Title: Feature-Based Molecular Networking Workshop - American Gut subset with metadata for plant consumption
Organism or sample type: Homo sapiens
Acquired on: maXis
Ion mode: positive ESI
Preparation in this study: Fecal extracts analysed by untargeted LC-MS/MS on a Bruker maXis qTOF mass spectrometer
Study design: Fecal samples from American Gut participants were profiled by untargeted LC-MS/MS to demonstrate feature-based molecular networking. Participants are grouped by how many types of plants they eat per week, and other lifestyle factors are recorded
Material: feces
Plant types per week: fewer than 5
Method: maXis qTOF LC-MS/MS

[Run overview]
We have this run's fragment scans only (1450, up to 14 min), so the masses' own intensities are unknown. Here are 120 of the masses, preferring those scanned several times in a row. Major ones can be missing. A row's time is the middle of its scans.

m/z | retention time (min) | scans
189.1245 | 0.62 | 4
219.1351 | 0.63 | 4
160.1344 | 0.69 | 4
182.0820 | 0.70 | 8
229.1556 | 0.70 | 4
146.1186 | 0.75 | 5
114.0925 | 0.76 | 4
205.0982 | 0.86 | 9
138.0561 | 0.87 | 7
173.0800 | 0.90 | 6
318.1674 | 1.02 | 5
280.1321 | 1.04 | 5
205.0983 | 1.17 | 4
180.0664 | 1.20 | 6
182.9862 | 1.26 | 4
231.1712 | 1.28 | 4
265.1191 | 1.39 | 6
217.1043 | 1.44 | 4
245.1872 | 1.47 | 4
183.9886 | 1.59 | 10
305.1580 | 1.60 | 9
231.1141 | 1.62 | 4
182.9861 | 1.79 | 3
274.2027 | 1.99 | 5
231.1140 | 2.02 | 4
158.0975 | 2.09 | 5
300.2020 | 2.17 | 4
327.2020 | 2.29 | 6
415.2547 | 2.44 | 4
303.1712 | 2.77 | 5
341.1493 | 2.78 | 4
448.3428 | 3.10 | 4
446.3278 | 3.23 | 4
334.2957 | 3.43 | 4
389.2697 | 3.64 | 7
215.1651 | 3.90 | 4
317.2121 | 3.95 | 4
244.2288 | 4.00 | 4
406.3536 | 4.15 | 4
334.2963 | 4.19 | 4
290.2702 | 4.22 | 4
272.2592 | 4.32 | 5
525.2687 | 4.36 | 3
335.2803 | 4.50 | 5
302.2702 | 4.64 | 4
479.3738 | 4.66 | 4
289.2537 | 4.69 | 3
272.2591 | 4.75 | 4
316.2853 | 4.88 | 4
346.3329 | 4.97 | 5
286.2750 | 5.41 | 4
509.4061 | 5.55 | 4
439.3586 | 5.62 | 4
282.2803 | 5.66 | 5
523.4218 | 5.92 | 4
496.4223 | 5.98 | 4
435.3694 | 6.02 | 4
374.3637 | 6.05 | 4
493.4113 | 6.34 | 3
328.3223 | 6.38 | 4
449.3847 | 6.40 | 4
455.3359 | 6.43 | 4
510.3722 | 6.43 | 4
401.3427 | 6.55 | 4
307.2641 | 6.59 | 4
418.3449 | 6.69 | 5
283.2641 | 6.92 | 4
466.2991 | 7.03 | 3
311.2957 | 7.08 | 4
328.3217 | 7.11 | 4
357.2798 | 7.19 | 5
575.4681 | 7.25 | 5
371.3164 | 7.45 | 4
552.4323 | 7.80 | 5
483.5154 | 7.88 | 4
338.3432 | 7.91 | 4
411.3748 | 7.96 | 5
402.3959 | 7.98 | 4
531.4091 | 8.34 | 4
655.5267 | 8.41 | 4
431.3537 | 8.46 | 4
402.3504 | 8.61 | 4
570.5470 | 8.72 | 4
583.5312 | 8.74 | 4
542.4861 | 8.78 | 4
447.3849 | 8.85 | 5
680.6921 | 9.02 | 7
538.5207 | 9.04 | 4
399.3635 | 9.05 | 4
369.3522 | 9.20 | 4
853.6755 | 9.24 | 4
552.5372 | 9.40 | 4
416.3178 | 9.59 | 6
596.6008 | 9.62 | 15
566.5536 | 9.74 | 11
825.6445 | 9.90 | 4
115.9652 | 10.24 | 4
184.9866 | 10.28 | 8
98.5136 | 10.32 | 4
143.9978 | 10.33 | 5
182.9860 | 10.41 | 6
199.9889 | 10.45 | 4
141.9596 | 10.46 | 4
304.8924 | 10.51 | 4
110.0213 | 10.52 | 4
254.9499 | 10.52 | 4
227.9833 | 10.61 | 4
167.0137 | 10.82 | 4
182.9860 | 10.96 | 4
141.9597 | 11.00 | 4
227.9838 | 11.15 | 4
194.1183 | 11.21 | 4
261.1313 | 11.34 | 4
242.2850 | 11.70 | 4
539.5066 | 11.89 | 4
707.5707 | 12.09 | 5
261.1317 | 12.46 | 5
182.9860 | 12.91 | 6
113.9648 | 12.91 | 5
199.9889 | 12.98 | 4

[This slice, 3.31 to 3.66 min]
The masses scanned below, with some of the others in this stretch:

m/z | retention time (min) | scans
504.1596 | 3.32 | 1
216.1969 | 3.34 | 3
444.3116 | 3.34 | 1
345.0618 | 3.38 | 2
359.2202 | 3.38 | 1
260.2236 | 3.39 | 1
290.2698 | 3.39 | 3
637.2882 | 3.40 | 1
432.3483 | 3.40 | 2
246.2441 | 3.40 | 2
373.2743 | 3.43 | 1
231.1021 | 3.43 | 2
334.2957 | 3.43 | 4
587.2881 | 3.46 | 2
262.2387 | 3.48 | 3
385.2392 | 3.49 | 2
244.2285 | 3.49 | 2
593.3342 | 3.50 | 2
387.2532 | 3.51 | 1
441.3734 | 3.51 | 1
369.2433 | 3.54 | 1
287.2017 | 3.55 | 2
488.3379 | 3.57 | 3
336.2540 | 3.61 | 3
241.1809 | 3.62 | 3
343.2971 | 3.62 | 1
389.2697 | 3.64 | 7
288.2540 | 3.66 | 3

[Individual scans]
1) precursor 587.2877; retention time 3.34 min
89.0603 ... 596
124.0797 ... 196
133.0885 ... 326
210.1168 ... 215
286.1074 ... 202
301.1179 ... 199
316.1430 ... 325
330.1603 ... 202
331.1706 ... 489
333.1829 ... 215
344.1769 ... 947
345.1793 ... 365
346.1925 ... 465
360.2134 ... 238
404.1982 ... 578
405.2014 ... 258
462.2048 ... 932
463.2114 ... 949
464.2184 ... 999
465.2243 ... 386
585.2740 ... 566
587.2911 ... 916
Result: C33H39N4O6+; most likely C33H38N4O6 as [M+H]+. No structure assigned. Estimated probability 0.92.
Peak assignments: 587.2911 C33H39N4O6+ (precursor); 464.2184 C26H30N3O5+ loss of C7H9NO; 463.2114 C26H29N3O5+•; 462.2048 C26H28N3O5+ loss of C7H11NO; 404.1982 C24H26N3O3+ loss of C9H13NO3; 360.2134 C16H30N3O6+; 346.1925 C22H24N3O+; 344.1769 C22H22N3O+; 333.1829 C18H25N2O4+; 331.1706 C23H23O2+; 330.1603 C21H20N3O+; 316.1430 C17H20N2O4+•; 210.1168 C14H14N2+•

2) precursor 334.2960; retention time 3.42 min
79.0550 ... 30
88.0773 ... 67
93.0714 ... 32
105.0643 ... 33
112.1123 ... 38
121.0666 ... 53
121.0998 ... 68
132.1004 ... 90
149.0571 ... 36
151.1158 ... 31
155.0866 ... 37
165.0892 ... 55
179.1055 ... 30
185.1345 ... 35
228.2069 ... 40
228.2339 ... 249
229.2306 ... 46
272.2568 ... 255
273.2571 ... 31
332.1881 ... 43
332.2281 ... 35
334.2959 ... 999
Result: Best ion formula, uncertain: C18H40NO4+. A better scan would help confirm this.

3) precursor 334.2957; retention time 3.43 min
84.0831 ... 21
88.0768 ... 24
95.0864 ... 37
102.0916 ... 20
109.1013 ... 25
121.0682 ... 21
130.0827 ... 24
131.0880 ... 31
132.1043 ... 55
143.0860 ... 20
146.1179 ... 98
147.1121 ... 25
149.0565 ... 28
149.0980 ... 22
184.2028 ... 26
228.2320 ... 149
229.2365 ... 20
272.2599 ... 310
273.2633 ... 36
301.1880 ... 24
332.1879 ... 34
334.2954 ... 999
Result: Best ion formula, uncertain: C18H40NO4+. Estimated probability 0.80.
Peak assignments: 334.2954 C18H40NO4+ (precursor); 272.2599 C16H34NO2+ loss of C2H6O2; 146.1179 C7H16NO2+ loss of C11H24O2; 109.1013 C8H13+; 102.0916 C5H12NO+; 95.0864 C7H11+; 88.0768 C4H10NO+

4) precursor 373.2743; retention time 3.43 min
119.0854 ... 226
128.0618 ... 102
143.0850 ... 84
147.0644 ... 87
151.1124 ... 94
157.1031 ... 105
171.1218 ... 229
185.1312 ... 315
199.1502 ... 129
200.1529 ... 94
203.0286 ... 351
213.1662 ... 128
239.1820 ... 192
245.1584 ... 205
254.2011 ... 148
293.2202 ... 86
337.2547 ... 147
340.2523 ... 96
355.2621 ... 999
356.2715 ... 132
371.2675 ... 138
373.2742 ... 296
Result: Composition C24H37O3+; not identified further.

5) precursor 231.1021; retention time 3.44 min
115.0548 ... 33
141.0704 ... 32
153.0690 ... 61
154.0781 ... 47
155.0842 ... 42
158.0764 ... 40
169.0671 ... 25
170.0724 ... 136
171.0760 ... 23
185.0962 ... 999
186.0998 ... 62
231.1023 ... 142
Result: Best ion formula, uncertain: C14H15O3+. The call may need more than this one scan. Estimated probability 0.63.
Peak assignments: 231.1023 C14H15O3+ (precursor); 185.0962 C13H13O+ loss of CH2O2

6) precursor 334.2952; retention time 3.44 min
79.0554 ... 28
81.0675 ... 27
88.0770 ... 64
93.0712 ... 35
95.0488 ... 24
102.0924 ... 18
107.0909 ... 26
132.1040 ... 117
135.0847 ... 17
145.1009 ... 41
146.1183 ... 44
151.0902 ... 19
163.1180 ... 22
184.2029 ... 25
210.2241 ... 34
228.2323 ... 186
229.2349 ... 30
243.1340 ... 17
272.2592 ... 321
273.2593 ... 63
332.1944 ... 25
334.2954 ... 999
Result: Best ion formula, uncertain: C18H40NO4+. A better scan would help confirm this. Estimated probability 0.79.
Peak assignments: 334.2954 C18H40NO4+ (precursor); 272.2592 C16H34NO2+ loss of C2H6O2; 228.2323 C14H30NO+ loss of C4H10O3; 146.1183 C7H16NO2+ loss of C11H24O2; 102.0924 C5H12NO+; 95.0488 C6H7O+; 93.0712 C7H9+; 88.0770 C4H10NO+; 79.0554 C6H7+

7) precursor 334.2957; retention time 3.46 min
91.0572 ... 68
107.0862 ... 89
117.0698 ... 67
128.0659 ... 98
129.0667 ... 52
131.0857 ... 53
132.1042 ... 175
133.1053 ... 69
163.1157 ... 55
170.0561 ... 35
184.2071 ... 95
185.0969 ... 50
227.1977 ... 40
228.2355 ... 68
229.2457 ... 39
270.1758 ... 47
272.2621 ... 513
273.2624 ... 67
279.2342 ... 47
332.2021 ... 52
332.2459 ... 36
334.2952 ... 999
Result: Best ion formula, uncertain: C18H40NO4+. A better scan would help confirm this.

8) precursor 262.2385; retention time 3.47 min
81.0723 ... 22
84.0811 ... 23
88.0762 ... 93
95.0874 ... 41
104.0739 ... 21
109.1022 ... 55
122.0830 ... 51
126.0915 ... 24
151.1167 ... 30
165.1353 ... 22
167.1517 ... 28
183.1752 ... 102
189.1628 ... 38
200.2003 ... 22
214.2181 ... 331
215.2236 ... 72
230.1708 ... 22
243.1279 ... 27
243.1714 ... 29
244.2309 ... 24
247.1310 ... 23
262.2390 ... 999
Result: C14H32NO3+; most likely C14H31NO3 as [M+H]+. No structure assigned. Estimated probability 0.76.
Peak assignments: 262.2390 C14H32NO3+ (precursor); 214.2181 C13H28NO+ loss of CH4O2; 183.1752 C12H23O+; 126.0915 C7H12NO+; 109.1022 C8H13+; 88.0762 C4H10NO+ loss of C10H22O2; 84.0811 C5H10N+

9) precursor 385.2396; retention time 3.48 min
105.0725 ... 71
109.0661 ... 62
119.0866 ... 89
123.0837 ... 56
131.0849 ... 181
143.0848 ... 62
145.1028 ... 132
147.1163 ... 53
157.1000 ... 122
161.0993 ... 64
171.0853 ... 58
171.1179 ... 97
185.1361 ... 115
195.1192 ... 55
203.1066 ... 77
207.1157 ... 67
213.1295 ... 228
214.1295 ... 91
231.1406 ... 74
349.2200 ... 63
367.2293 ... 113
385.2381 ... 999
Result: Best ion formula, uncertain: C24H33O4+.

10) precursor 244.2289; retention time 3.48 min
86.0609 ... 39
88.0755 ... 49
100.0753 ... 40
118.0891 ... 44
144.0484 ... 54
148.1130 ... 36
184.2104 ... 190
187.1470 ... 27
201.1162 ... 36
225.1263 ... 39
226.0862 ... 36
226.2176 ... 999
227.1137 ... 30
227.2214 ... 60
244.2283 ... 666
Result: Best ion formula, uncertain: C14H30NO2+. This ion alone may not settle the call. Estimated probability 0.69.
Peak assignments: 244.2283 C14H30NO2+ (precursor); 226.2176 C14H28NO+ loss of H2O; 100.0753 C5H10NO+ loss of C9H20O; 88.0755 C4H10NO+ loss of C10H20O

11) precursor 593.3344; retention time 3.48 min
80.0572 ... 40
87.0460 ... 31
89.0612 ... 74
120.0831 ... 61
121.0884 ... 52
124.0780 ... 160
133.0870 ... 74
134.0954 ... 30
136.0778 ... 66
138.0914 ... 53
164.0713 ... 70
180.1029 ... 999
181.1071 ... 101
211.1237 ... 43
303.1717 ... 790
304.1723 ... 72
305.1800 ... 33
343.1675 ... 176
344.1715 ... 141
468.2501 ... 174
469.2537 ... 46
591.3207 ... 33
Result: Tentatively Urobilinogen, CCC1=C(C)C(Cc2[nH]c(Cc3[nH]c(CC4NC(=O)C(C)=C4CC)c(C)c3CCC(=O)O)c(CCC(=O)O)c2C)NC1=O (C33H44N4O6, [M+H]+). Estimated probability 0.69. Class: Tetrapyrroles and derivatives.
Ranked candidates for C33H44N4O6 [M+H]+: Urobilinogen, CCC1=C(C)C(Cc2[nH]c(Cc3[nH]c(CC4NC(=O)C(C)=C4CC)c(C)c3CCC(=O)O)c(CCC(=O)O)c2C)NC1=O: 0.69; CCC1=C(C)C(Cc2[nH]c(Cc3[nH]c(CC4NC(=O)C(CC)=C4C)c(C)c3CCC(=O)O)c(CCC(=O)O)c2C)NC1=O: 0.06; other: 0.25
Peak assignments: 468.2501 C26H34N3O5+ loss of C7H11NO; 344.1715 C14H24N4O6+•; 343.1675 C19H23N2O4+; 303.1717 C17H23N2O3+; 211.1237 C14H15N2+; 180.1029 C10H14NO2+; 164.0713 C9H10NO2+; 138.0914 C8H12NO+

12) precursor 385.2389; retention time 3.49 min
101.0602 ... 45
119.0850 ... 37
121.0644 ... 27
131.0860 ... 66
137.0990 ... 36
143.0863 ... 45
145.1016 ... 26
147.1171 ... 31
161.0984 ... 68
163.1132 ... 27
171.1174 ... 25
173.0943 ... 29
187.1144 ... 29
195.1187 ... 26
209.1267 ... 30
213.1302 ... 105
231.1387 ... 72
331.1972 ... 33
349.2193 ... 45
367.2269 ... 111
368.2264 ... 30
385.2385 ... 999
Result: C24H33O4+; most likely C24H32O4 as [M+H]+. No structure assigned.

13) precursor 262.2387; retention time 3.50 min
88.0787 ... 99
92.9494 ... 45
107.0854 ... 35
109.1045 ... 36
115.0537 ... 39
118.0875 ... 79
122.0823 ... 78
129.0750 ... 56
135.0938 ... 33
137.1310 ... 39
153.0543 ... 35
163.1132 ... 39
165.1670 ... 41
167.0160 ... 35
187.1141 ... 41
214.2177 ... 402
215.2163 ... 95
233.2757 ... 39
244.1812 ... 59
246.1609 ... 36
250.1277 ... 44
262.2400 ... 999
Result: Best ion formula, uncertain: C14H32NO3+. Estimated probability 0.68.
Peak assignments: 262.2400 C14H32NO3+ (precursor); 214.2177 C13H28NO+ loss of CH4O2; 122.0823 C4H12NO3+ loss of C10H20; 118.0875 C5H12NO2+ loss of C9H20O; 107.0854 C8H11+

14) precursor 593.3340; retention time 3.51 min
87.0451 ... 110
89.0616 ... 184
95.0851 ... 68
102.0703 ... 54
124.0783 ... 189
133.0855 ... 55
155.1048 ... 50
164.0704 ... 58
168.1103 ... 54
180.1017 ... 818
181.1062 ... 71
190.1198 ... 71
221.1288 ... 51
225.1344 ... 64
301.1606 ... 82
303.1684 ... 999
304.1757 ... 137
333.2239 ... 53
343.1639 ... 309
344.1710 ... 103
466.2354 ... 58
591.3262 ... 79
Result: C33H45N4O6+; most likely C33H44N4O6 as [M+H]+. No structure assigned. Estimated probability 0.91. Class: Tetrapyrroles and derivatives.
Ranked candidates for C33H44N4O6 [M+H]+: Urobilinogen, CCC1=C(C)C(Cc2[nH]c(Cc3[nH]c(CC4NC(=O)C(C)=C4CC)c(C)c3CCC(=O)O)c(CCC(=O)O)c2C)NC1=O: 0.47; CCC1=C(C)C(Cc2[nH]c(Cc3[nH]c(CC4NC(=O)C(CC)=C4C)c(C)c3CCC(=O)O)c(CCC(=O)O)c2C)NC1=O: 0.14; other: 0.39
Peak assignments: 466.2354 C26H32N3O5+ loss of C7H13NO; 344.1710 C14H24N4O6+•; 343.1639 C14H23N4O6+; 333.2239 C24H29O+; 303.1684 C12H23N4O5+; 301.1606 C22H21O+; 225.1344 C9H21O6+; 221.1288 C12H17N2O2+; 190.1198 C7H16N3O3+; 180.1017 C8H12N4O+•; 87.0451 C4H7O2+

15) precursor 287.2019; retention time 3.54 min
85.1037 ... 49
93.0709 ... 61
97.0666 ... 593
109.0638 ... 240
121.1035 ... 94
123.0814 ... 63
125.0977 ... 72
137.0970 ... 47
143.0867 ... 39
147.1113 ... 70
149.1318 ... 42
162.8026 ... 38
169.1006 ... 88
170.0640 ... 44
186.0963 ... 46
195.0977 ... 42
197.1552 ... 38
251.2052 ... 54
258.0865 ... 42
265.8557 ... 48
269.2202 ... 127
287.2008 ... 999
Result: Composition C19H27O2+; not identified further.

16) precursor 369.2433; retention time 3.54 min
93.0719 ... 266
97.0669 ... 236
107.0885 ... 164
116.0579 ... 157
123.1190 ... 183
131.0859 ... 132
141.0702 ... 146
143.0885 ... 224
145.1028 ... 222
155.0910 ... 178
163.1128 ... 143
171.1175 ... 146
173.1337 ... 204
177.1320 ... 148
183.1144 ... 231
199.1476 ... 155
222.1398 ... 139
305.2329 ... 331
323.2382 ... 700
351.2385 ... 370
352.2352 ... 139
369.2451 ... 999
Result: Composition C24H33O3+; not identified further.

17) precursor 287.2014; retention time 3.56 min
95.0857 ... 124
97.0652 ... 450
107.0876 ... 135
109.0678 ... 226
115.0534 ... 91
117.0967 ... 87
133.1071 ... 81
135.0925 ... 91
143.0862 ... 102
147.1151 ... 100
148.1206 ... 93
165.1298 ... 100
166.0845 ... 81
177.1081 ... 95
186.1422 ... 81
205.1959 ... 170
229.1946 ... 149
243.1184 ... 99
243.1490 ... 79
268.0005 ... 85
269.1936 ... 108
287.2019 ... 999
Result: [M+H]+ of C19H26O2; a weak lead is 4-Androstene-3,17-dione, CC12CCC3C(CCC4=CC(=O)CCC43C)C1CCC2=O or something close to it.

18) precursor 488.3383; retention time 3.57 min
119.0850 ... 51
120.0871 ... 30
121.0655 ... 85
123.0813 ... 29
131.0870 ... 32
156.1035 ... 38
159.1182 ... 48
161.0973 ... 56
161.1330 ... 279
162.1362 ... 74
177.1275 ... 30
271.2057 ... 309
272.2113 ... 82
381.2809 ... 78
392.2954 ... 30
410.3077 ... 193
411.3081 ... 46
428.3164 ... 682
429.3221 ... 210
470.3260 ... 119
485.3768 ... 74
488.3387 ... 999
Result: C29H46NO5+; most likely C29H45NO5 as [M+H]+. No structure assigned. Estimated probability 0.93. Class: Steroids and steroid derivatives.
Peak assignments: 488.3387 C29H46NO5+ (precursor); 428.3164 C27H42NO3+ loss of C2H4O2; 410.3077 C27H40NO2+ loss of C2H6O3; 392.2954 C27H38NO+; 381.2809 C26H37O2+ loss of C3H9NO3; 271.2057 C19H27O+; 177.1275 C12H17O+; 161.1330 C12H17+; 161.0973 C11H13O+; 159.1182 C12H15+; 156.1035 C8H14NO2+; 131.0870 C10H11+; 123.0813 C8H11O+; 121.0655 C8H9O+

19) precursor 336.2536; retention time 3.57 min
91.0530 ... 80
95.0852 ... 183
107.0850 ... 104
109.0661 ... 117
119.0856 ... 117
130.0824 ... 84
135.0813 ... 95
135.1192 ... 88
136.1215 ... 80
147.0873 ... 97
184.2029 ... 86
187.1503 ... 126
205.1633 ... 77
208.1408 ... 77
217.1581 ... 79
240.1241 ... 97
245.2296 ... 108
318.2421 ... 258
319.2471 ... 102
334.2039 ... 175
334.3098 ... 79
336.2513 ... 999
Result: Fragments with one fitting formula: 119.0856 C9H11+, 109.0661 C7H9O+, 95.0852 C7H11+.

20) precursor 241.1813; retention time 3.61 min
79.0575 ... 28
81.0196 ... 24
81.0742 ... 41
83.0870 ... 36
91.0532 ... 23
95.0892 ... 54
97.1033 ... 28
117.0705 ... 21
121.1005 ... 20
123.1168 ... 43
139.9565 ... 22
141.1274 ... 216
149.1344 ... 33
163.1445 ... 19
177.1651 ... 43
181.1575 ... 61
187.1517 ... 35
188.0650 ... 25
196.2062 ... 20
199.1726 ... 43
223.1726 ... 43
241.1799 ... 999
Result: Best ion formula, uncertain: C14H25O3+.

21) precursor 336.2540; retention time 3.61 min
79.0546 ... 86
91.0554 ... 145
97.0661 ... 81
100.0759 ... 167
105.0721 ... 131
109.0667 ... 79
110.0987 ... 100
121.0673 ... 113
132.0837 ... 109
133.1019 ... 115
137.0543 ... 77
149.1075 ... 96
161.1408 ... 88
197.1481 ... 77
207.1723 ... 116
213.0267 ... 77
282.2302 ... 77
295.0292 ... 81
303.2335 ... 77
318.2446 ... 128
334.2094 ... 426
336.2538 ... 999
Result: Composition C20H34NO3+; not identified further.

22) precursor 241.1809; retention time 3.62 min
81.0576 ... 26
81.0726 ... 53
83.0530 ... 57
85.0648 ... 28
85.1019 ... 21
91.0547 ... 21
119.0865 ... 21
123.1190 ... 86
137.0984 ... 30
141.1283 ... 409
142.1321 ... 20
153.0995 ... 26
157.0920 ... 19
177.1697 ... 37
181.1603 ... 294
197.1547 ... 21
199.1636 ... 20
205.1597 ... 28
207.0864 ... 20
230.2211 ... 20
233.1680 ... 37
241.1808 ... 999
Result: Best ion formula, uncertain: C14H25O3+. A better scan would help confirm this. Estimated probability 0.84.
Peak assignments: 241.1808 C14H25O3+ (precursor); 205.1597 C14H21O+ loss of 2 H2O; 197.1547 C12H21O2+ loss of C2H4O; 181.1603 C12H21O+ loss of C2H4O2; 141.1283 C9H17O+ loss of C5H8O2; 119.0865 C9H11+; 91.0547 C7H7+; 85.1019 C6H13+ loss of C8H12O3; 85.0648 C5H9O+ loss of C9H16O2

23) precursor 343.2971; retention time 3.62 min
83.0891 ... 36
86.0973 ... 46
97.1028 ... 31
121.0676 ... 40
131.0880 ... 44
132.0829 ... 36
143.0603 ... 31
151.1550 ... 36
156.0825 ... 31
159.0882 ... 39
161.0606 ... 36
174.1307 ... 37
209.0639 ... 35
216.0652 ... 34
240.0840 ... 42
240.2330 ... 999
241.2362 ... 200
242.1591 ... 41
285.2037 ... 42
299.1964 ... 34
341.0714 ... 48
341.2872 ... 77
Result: Composition C19H39N2O3+; not identified further. Estimated probability 0.97. Class: Carboxylic acids and derivatives.
Peak assignments: 240.2330 C15H30NO+ loss of C4H9NO2; 86.0973 C5H12N+

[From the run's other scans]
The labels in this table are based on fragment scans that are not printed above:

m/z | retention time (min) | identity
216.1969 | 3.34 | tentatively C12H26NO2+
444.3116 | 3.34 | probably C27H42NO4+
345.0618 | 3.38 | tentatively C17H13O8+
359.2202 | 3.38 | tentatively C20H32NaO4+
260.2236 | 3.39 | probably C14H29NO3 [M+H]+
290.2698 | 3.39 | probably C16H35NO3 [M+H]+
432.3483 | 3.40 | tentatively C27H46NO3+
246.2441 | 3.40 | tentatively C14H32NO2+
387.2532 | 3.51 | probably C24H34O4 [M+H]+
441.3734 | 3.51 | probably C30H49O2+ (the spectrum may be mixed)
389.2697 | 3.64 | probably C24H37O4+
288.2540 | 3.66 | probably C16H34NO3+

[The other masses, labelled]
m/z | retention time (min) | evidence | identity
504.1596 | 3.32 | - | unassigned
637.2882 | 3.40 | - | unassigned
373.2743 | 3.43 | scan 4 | probably C24H37O3+
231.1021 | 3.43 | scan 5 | tentatively C14H15O3+
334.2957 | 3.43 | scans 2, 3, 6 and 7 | tentatively C18H40NO4+
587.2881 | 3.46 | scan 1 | probably C33H38N4O6 [M+H]+
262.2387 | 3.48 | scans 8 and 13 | probably C14H31NO3 [M+H]+
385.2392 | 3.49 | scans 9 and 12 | probably C24H32O4 [M+H]+
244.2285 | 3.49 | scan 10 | tentatively C14H30NO2+
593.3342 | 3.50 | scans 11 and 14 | tentatively Urobilinogen, C33H44N4O6 [M+H]+
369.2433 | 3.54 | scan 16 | probably C24H33O3+
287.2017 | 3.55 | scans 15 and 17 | tentatively 4-Androstene-3,17-dione or an isomer, C19H26O2 [M+H]+
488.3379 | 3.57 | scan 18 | probably C29H45NO5 [M+H]+
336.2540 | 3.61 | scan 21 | probably C20H34NO3+
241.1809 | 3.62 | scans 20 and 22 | tentatively C14H25O3+
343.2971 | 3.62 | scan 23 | C19H39N2O3+